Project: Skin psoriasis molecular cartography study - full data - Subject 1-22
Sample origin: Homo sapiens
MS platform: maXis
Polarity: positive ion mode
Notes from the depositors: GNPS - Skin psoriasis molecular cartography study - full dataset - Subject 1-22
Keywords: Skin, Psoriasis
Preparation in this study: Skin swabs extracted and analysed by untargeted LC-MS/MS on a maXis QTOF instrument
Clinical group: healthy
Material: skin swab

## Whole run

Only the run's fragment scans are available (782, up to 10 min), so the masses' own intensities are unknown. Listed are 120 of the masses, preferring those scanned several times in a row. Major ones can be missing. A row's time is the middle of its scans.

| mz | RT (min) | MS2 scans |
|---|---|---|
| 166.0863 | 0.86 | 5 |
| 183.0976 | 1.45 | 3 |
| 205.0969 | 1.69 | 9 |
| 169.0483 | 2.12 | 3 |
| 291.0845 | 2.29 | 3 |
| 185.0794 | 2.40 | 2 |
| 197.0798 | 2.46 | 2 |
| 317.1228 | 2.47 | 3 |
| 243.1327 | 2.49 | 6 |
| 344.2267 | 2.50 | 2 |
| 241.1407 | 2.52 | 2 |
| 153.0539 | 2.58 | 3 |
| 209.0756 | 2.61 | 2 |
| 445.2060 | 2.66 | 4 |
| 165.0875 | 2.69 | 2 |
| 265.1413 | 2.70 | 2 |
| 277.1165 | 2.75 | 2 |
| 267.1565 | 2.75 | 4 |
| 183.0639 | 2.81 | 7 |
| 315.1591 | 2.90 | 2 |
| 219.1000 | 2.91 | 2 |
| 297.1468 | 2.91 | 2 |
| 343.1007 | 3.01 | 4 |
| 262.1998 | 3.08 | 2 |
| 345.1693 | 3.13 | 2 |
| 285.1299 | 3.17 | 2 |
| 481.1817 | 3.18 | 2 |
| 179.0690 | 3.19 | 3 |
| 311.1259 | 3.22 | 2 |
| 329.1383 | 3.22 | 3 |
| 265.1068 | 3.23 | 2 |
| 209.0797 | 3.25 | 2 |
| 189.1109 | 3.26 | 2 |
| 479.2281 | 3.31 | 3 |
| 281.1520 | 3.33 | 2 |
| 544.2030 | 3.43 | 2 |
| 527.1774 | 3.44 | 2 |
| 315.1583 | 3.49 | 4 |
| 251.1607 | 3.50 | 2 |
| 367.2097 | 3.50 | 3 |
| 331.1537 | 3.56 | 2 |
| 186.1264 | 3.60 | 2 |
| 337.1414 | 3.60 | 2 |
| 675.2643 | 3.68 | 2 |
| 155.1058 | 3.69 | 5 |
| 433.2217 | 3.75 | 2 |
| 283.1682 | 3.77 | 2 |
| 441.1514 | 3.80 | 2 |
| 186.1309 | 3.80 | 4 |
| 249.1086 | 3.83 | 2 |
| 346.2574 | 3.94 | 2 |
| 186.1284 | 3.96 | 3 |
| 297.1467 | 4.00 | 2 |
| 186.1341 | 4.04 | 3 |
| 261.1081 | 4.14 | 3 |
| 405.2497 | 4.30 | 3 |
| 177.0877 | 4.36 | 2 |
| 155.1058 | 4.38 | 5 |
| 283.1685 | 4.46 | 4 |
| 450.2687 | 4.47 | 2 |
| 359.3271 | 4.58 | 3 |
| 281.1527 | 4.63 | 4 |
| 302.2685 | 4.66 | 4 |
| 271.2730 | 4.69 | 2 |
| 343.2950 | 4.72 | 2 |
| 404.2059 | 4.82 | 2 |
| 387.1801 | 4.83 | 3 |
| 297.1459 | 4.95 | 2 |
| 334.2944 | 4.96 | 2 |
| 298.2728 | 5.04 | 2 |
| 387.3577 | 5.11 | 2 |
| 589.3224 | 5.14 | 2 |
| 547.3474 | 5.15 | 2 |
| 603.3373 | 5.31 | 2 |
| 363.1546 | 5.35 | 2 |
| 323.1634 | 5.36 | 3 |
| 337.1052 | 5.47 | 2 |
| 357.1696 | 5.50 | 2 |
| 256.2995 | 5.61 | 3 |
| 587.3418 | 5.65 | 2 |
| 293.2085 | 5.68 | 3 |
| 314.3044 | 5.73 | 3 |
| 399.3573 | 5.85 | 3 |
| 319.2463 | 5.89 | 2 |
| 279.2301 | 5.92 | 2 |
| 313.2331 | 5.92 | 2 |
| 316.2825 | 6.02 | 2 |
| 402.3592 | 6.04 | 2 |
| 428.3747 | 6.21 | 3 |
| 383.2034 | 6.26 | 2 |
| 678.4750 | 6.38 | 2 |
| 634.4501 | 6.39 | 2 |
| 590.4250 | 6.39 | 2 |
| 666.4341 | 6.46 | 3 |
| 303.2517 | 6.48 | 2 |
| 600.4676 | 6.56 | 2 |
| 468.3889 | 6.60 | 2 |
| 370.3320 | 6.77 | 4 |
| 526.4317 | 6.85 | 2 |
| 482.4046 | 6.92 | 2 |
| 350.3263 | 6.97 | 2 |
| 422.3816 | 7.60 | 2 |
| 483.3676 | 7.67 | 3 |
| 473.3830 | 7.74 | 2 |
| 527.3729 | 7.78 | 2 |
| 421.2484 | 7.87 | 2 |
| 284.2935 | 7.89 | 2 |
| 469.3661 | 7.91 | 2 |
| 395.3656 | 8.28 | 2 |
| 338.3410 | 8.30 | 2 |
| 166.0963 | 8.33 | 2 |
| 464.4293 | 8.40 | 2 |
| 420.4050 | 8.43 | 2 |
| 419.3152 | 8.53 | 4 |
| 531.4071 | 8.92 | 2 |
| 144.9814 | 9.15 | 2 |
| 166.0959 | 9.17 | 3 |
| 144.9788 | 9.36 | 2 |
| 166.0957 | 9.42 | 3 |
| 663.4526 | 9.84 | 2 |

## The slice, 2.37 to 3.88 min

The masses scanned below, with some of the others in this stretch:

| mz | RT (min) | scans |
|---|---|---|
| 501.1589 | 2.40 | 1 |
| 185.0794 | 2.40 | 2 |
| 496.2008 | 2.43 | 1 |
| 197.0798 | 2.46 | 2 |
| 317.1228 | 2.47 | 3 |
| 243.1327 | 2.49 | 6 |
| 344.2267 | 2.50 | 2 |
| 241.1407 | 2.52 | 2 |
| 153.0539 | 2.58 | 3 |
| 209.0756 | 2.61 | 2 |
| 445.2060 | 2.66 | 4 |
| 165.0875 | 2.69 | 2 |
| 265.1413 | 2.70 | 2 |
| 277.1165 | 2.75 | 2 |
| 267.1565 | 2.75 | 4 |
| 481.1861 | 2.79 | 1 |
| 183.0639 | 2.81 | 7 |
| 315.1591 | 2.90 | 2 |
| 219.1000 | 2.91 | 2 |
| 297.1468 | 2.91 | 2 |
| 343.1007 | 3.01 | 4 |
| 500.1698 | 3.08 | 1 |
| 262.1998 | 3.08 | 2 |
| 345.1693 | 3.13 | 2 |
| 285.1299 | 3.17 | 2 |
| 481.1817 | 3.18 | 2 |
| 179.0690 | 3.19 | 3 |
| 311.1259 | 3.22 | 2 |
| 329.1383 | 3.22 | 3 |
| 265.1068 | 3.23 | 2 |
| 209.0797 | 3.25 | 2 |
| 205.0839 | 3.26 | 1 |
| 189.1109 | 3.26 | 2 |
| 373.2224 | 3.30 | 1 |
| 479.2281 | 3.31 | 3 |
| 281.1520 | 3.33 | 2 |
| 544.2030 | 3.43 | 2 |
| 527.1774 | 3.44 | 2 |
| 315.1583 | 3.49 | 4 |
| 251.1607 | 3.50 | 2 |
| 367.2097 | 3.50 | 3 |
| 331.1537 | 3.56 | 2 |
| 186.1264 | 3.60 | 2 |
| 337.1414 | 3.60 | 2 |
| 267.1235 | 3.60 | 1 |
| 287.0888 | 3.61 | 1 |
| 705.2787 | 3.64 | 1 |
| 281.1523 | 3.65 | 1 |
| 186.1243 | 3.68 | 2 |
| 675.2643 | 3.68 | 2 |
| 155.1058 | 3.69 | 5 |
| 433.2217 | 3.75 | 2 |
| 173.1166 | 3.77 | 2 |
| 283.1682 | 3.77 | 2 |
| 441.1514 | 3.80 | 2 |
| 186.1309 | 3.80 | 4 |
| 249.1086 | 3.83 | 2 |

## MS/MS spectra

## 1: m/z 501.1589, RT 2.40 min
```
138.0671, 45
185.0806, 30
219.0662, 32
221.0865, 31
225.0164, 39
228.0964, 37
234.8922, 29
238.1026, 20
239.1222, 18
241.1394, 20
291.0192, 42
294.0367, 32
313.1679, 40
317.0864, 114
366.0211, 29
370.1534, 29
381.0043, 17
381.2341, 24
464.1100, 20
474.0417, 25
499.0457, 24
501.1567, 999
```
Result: Likely Kelampayoside A, COc1cc(OC2OC(COC3OCC(O)(CO)C3O)C(O)C(O)C2O)cc(OC)c1OC or a close isomer (C20H30O13, [M+Na]+). Another ion of the same compound would help confirm this. (p = 0.81).
Assigned peaks:
  138.0671 C8H10O2+•
  185.0806 C9H13O4+
  219.0662 C12H11O4+
  241.1394 C11H22NaO4+
  501.1567 C20H30NaO13+ precursor

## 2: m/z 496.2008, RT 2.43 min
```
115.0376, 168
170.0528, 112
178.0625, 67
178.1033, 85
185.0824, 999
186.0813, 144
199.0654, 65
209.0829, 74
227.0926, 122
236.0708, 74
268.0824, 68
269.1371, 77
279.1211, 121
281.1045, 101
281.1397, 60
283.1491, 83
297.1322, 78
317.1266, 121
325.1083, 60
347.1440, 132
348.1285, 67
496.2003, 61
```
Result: Appears at about the same time as scan 1, and together they fit one molecule, C20H30O13, as [M+Na]+ there and [M+NH4]+ here. The ion is then C20H34NO13+.
Assigned peaks:
  185.0824 C12H11NO+•
  227.0926 C11H15O5+
  236.0708 C15H10NO2+
  268.0824 C12H14NO6+
  269.1371 C14H21O5+
  281.1397 C15H21O5+
  297.1322 C15H21O6+
  317.1266 C17H19NO5+•
  348.1285 C14H22NO9+
  496.2003 C20H34NO13+ precursor

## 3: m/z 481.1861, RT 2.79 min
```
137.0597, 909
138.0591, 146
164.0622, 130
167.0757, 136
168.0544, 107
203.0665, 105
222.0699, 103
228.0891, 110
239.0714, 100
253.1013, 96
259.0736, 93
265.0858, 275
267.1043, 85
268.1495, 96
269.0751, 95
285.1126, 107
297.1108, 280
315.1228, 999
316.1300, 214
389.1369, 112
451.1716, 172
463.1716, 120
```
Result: Best formula C21H21FN10O3 as [M+H]+; not identified further.
Assigned peaks:
  138.0591 C7H7FN2+•
  164.0622 C8H7FN3+
  168.0544 C10H6N3+
  203.0665 C8H7N6O+
  451.1716 C20H20FN10O2+
  463.1716 C21H20FN10O2+

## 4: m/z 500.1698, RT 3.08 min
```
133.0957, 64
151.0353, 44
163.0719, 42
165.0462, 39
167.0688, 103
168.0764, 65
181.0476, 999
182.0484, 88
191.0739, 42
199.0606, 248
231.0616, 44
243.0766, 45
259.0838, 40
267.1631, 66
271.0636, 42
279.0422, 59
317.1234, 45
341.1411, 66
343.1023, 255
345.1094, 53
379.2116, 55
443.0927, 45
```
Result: Formula candidates: C21H30N3O9S+, score 0.09. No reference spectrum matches.

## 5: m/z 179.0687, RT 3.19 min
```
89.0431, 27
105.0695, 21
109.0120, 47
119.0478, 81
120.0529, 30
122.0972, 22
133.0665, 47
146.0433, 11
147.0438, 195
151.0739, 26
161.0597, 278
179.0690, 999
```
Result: Level 2: Coniferyl aldehyde | C10H10O3 | [M+H]+ | COc1cc(C=CC=O)ccc1O. (Phenols).
Assigned peaks:
  105.0695 C8H9+
  119.0478 C8H7O+
  147.0438 C9H7O2+ coumaroyl acylium
  151.0739 C9H11O2+
  161.0597 C10H9O2+
  179.0690 C10H11O3+ precursor

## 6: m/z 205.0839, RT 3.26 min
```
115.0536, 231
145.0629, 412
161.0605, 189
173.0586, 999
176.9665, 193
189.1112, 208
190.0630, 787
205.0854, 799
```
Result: Ion formula C12H13O3+; adduct and structure open. (p = 1.00).
Assigned peaks:
  115.0536 C9H7+
  161.0605 C10H9O2+
  173.0586 C11H9O2+
  190.0630 C11H10O3+•
  205.0854 C12H13O3+ precursor

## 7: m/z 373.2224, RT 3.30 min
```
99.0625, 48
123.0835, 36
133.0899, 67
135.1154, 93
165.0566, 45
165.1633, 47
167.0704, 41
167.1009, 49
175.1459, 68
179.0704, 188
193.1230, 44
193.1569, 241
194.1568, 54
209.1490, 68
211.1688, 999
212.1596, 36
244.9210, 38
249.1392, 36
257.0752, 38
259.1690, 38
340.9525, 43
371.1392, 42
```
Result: Ion C19H33O7+, likely [M+H]+ of C19H32O7; structure open. (p = 0.91). Class: Fatty Acyls.
Assigned peaks:
  165.1633 C12H21+
  167.0704 C9H11O3+
  179.0704 C10H11O3+
  193.1230 C12H17O2+
  211.1688 C13H23O2+

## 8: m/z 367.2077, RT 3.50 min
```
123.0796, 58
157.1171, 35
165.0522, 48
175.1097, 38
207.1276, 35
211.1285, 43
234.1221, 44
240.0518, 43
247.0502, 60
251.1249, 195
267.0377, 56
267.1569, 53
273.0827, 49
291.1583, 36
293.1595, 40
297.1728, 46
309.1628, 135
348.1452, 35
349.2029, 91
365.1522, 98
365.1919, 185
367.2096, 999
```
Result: Ion formula probably C18H32NaO6+. A better scan would help confirm this.

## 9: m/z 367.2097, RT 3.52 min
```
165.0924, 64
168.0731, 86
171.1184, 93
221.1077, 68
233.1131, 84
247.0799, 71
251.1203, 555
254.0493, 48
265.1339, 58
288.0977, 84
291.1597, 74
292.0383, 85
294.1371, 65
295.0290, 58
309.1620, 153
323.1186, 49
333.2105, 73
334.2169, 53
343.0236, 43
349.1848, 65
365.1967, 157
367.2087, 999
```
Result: Ion formula probably C18H32NaO6+. A better scan would help confirm this.

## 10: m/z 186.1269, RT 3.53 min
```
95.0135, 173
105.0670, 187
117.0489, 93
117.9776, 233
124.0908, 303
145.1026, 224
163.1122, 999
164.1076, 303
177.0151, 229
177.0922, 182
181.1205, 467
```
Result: Formula: undetermined. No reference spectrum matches.

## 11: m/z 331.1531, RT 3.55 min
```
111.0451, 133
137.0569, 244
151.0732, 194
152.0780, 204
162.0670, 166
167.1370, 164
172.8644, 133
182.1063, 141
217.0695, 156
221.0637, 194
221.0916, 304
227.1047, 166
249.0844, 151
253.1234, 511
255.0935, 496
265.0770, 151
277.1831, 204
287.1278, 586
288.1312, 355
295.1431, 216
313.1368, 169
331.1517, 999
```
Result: Ion formula C19H23O5+; adduct and structure open. A better scan would help confirm this. Much of the strong signal is not assigned to this ion.

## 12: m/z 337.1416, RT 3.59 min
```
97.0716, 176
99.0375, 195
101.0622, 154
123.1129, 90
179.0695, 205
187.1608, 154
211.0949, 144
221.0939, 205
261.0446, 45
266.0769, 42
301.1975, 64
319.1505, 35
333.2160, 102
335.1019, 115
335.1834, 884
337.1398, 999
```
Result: Ion formula C19H22NaO4+; adduct and structure open. Another ion of the same compound would help confirm this.

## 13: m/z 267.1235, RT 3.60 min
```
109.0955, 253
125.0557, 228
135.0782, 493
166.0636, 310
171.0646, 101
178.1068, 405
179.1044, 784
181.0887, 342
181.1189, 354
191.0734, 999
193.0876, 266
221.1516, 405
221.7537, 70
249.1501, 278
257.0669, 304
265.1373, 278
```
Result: Ion formula probably C14H19O5+. A better scan would help confirm this. Much of the strong signal is not assigned to this ion.

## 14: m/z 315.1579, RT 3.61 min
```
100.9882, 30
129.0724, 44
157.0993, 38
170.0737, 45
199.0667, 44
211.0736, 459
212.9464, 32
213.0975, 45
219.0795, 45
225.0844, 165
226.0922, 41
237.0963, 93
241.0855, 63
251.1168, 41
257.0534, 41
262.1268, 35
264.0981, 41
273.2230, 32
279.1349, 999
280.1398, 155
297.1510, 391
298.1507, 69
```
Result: Ion formula C19H23O4+; adduct and structure open. A better scan would help confirm this.

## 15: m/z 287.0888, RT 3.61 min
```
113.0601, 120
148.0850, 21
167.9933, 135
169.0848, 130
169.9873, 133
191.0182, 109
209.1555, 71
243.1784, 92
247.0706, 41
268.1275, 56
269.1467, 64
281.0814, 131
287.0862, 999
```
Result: Ion formula probably C14H16NaO5+. Another ion of the same compound would help confirm this.

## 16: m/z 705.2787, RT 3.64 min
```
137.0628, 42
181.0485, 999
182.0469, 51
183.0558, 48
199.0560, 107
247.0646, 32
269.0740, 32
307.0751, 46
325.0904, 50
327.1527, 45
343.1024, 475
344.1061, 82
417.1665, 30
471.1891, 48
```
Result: Ion C35H45O15+, likely [M+H]+ of C35H44O15; structure open. (p = 0.95).
Assigned peaks:
  181.0485 C9H9O4+
  325.0904 C15H17O8+
  343.1024 C15H19O9+
  471.1891 C22H31O11+
Structure candidates for C35H44O15 [M+H]+, most likely first:
  COc1cc(CC(CO)C(CO)Cc2ccc(OC3OC(COC(=O)c4cc(OC)c(O)c(OC)c4)C(O)C(O)C3O)c(OC)c2)ccc1O (in silico) 0.16
  not listed 0.84

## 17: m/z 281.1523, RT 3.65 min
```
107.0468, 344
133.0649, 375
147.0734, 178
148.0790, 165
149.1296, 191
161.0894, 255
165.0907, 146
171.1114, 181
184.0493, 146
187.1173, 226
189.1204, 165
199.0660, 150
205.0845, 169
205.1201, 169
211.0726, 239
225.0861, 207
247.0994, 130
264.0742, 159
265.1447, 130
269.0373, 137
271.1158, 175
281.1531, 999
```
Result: Ion formula probably C19H21O2+. A better scan would help confirm this. Much of the strong signal is not assigned to this ion.

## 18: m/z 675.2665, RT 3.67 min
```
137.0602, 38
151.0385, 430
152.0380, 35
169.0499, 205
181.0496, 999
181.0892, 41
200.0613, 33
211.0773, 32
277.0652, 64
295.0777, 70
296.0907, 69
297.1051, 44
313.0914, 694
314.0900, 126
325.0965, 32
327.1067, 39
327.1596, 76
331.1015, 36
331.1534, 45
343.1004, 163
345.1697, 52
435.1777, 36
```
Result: Tentatively COc1cc(CC(CO)C(CO)Cc2ccc(OC3OC(COC(=O)c4ccc(O)c(OC)c4)C(O)C(O)C3O)c(OC)c2)ccc1O or a related isomer (C34H42O14, [M+H]+). (p = 0.55). Class: Lignan glycosides.
Assigned peaks:
  151.0385 C8H7O3+
  169.0499 C8H9O4+
  181.0496 C9H9O4+
  313.0914 C14H17O8+
  327.1596 C20H23O4+
  331.1534 C19H23O5+
  343.1004 C15H19O9+
  345.1697 C20H25O5+

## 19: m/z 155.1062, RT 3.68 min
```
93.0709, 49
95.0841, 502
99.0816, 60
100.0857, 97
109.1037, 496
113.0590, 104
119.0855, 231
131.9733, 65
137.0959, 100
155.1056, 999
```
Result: Ion formula C9H15O2+; adduct and structure open. A better scan would help confirm this.

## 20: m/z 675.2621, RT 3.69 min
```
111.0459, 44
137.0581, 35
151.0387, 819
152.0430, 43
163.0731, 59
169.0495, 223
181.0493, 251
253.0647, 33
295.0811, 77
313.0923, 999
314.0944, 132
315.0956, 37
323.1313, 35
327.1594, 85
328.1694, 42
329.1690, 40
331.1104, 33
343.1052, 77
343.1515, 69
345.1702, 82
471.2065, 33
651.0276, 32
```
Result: Ion C34H43O14+, likely [M+H]+ of C34H42O14; structure open. (p = 0.95). Class: Lignan glycosides.
Assigned peaks:
  151.0387 C8H7O3+
  169.0495 C8H9O4+
  181.0493 C9H9O4+
  295.0811 C14H15O7+
  313.0923 C14H17O8+
  327.1594 C20H23O4+
  343.1515 C20H23O5+
  345.1702 C20H25O5+
Structure candidates for C34H42O14 [M+H]+, most likely first:
  COc1cc(CC(CO)C(CO)Cc2ccc(OC3OC(COC(=O)c4ccc(O)c(OC)c4)C(O)C(O)C3O)c(OC)c2)ccc1O 0.44
  not listed 0.56

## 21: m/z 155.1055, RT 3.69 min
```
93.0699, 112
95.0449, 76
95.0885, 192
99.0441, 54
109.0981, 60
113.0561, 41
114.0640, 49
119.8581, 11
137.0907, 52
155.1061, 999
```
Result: Ion formula C9H15O2+; adduct and structure open. A better scan would help confirm this.

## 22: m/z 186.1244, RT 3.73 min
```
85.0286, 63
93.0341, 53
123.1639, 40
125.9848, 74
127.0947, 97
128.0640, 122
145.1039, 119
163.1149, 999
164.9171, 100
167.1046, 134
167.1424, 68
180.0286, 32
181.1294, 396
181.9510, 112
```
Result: By mass alone: 85.0286 C4H5O2+. Formula: undetermined. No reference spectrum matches.

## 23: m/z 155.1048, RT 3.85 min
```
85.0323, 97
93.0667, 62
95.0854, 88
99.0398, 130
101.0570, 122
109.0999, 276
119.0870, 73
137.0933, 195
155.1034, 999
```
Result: Ion formula probably C7H16NaO2+. (p = 0.70).
Assigned peaks:
  95.0854 C7H11+
  137.0933 C7H14NaO+
  155.1034 C7H16NaO2+ precursor

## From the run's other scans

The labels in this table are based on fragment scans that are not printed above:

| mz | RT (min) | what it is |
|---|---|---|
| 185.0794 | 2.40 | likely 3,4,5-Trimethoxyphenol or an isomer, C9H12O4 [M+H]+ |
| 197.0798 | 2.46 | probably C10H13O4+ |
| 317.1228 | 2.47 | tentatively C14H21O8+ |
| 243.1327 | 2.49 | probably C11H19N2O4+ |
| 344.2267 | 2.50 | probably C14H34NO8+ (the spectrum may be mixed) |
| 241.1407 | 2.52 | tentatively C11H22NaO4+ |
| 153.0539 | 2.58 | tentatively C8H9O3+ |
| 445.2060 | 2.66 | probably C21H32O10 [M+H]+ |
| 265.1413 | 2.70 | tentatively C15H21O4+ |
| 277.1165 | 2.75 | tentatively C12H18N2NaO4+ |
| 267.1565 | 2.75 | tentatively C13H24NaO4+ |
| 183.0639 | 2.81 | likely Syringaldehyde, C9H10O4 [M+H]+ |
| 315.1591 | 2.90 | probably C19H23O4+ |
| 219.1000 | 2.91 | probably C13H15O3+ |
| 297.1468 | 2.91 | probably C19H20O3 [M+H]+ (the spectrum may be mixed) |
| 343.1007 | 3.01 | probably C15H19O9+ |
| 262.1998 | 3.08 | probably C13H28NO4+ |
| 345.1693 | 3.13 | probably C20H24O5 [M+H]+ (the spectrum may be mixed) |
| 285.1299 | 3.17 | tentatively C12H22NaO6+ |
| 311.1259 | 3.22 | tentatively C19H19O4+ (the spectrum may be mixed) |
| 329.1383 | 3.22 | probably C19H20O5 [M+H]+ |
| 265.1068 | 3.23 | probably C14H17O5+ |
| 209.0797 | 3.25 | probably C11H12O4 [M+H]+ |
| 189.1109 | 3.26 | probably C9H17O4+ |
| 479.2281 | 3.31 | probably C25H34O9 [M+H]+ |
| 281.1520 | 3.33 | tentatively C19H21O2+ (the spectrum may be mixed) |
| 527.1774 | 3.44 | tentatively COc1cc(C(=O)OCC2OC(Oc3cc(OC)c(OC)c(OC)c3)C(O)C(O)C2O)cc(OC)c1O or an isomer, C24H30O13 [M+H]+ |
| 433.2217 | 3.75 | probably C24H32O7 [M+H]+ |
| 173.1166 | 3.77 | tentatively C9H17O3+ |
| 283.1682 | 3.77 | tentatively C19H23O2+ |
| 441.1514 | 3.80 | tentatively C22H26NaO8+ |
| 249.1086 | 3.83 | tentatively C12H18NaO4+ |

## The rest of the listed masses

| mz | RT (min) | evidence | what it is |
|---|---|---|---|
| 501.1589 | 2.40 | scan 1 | likely Kelampayoside A or an isomer, C20H30O13 [M+Na]+ |
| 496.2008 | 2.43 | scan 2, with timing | probably [M+NH4]+ of the molecule that gives 501.1589 (likely Kelampayoside A or an isomer) |
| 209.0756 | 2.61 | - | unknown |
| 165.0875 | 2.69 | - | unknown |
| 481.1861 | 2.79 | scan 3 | probably C21H21FN10O3 [M+H]+ |
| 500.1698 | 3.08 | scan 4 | unknown |
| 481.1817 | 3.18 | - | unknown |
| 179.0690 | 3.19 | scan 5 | putatively Coniferyl aldehyde, C10H10O3 [M+H]+ |
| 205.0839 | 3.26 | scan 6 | C12H13O3+ |
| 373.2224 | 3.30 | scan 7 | probably C19H32O7 [M+H]+ |
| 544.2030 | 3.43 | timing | probably [M+NH4]+ of the molecule that gives 527.1774 (C24H30O13) |
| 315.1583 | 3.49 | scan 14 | probably C19H23O4+ |
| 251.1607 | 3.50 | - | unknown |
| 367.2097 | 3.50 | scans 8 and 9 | tentatively C18H32NaO6+ |
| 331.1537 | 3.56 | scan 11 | probably C19H23O5+ (the spectrum may be mixed) |
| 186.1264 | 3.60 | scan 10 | unknown |
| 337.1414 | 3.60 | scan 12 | probably C19H22NaO4+ |
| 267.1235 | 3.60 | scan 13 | tentatively C14H19O5+ (the spectrum may be mixed) |
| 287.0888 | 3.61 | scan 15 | tentatively C14H16NaO5+ |
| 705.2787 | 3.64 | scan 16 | probably C35H44O15 [M+H]+ |
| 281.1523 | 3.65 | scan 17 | tentatively C19H21O2+ (the spectrum may be mixed) |
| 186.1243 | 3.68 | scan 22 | unknown |
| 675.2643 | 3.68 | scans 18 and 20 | tentatively COc1cc(CC(CO)C(CO)Cc2ccc(OC3OC(COC(=O)c4ccc(O)c(OC)c4)C(O)C(O)C3O)c(OC)c2)ccc1O or an isomer, C34H42O14 [M+H]+ |
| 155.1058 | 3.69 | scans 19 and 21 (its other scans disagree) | probably C9H15O2+ |
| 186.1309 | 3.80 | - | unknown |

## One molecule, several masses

- At 2.40 min, 2 masses probably come from one molecule, likely Kelampayoside A or an isomer (C20H30O13): 501.1589 [M+Na]+ and 496.2008 [M+NH4]+.
- At 3.44 min, 2 masses probably come from one molecule, tentatively COc1cc(C(=O)OCC2OC(Oc3cc(OC)c(OC)c(OC)c3)C(O)C(O)C2O)cc(OC)c1O or an isomer (C24H30O13): 527.1774 [M+H]+ and 544.2030 [M+NH4]+.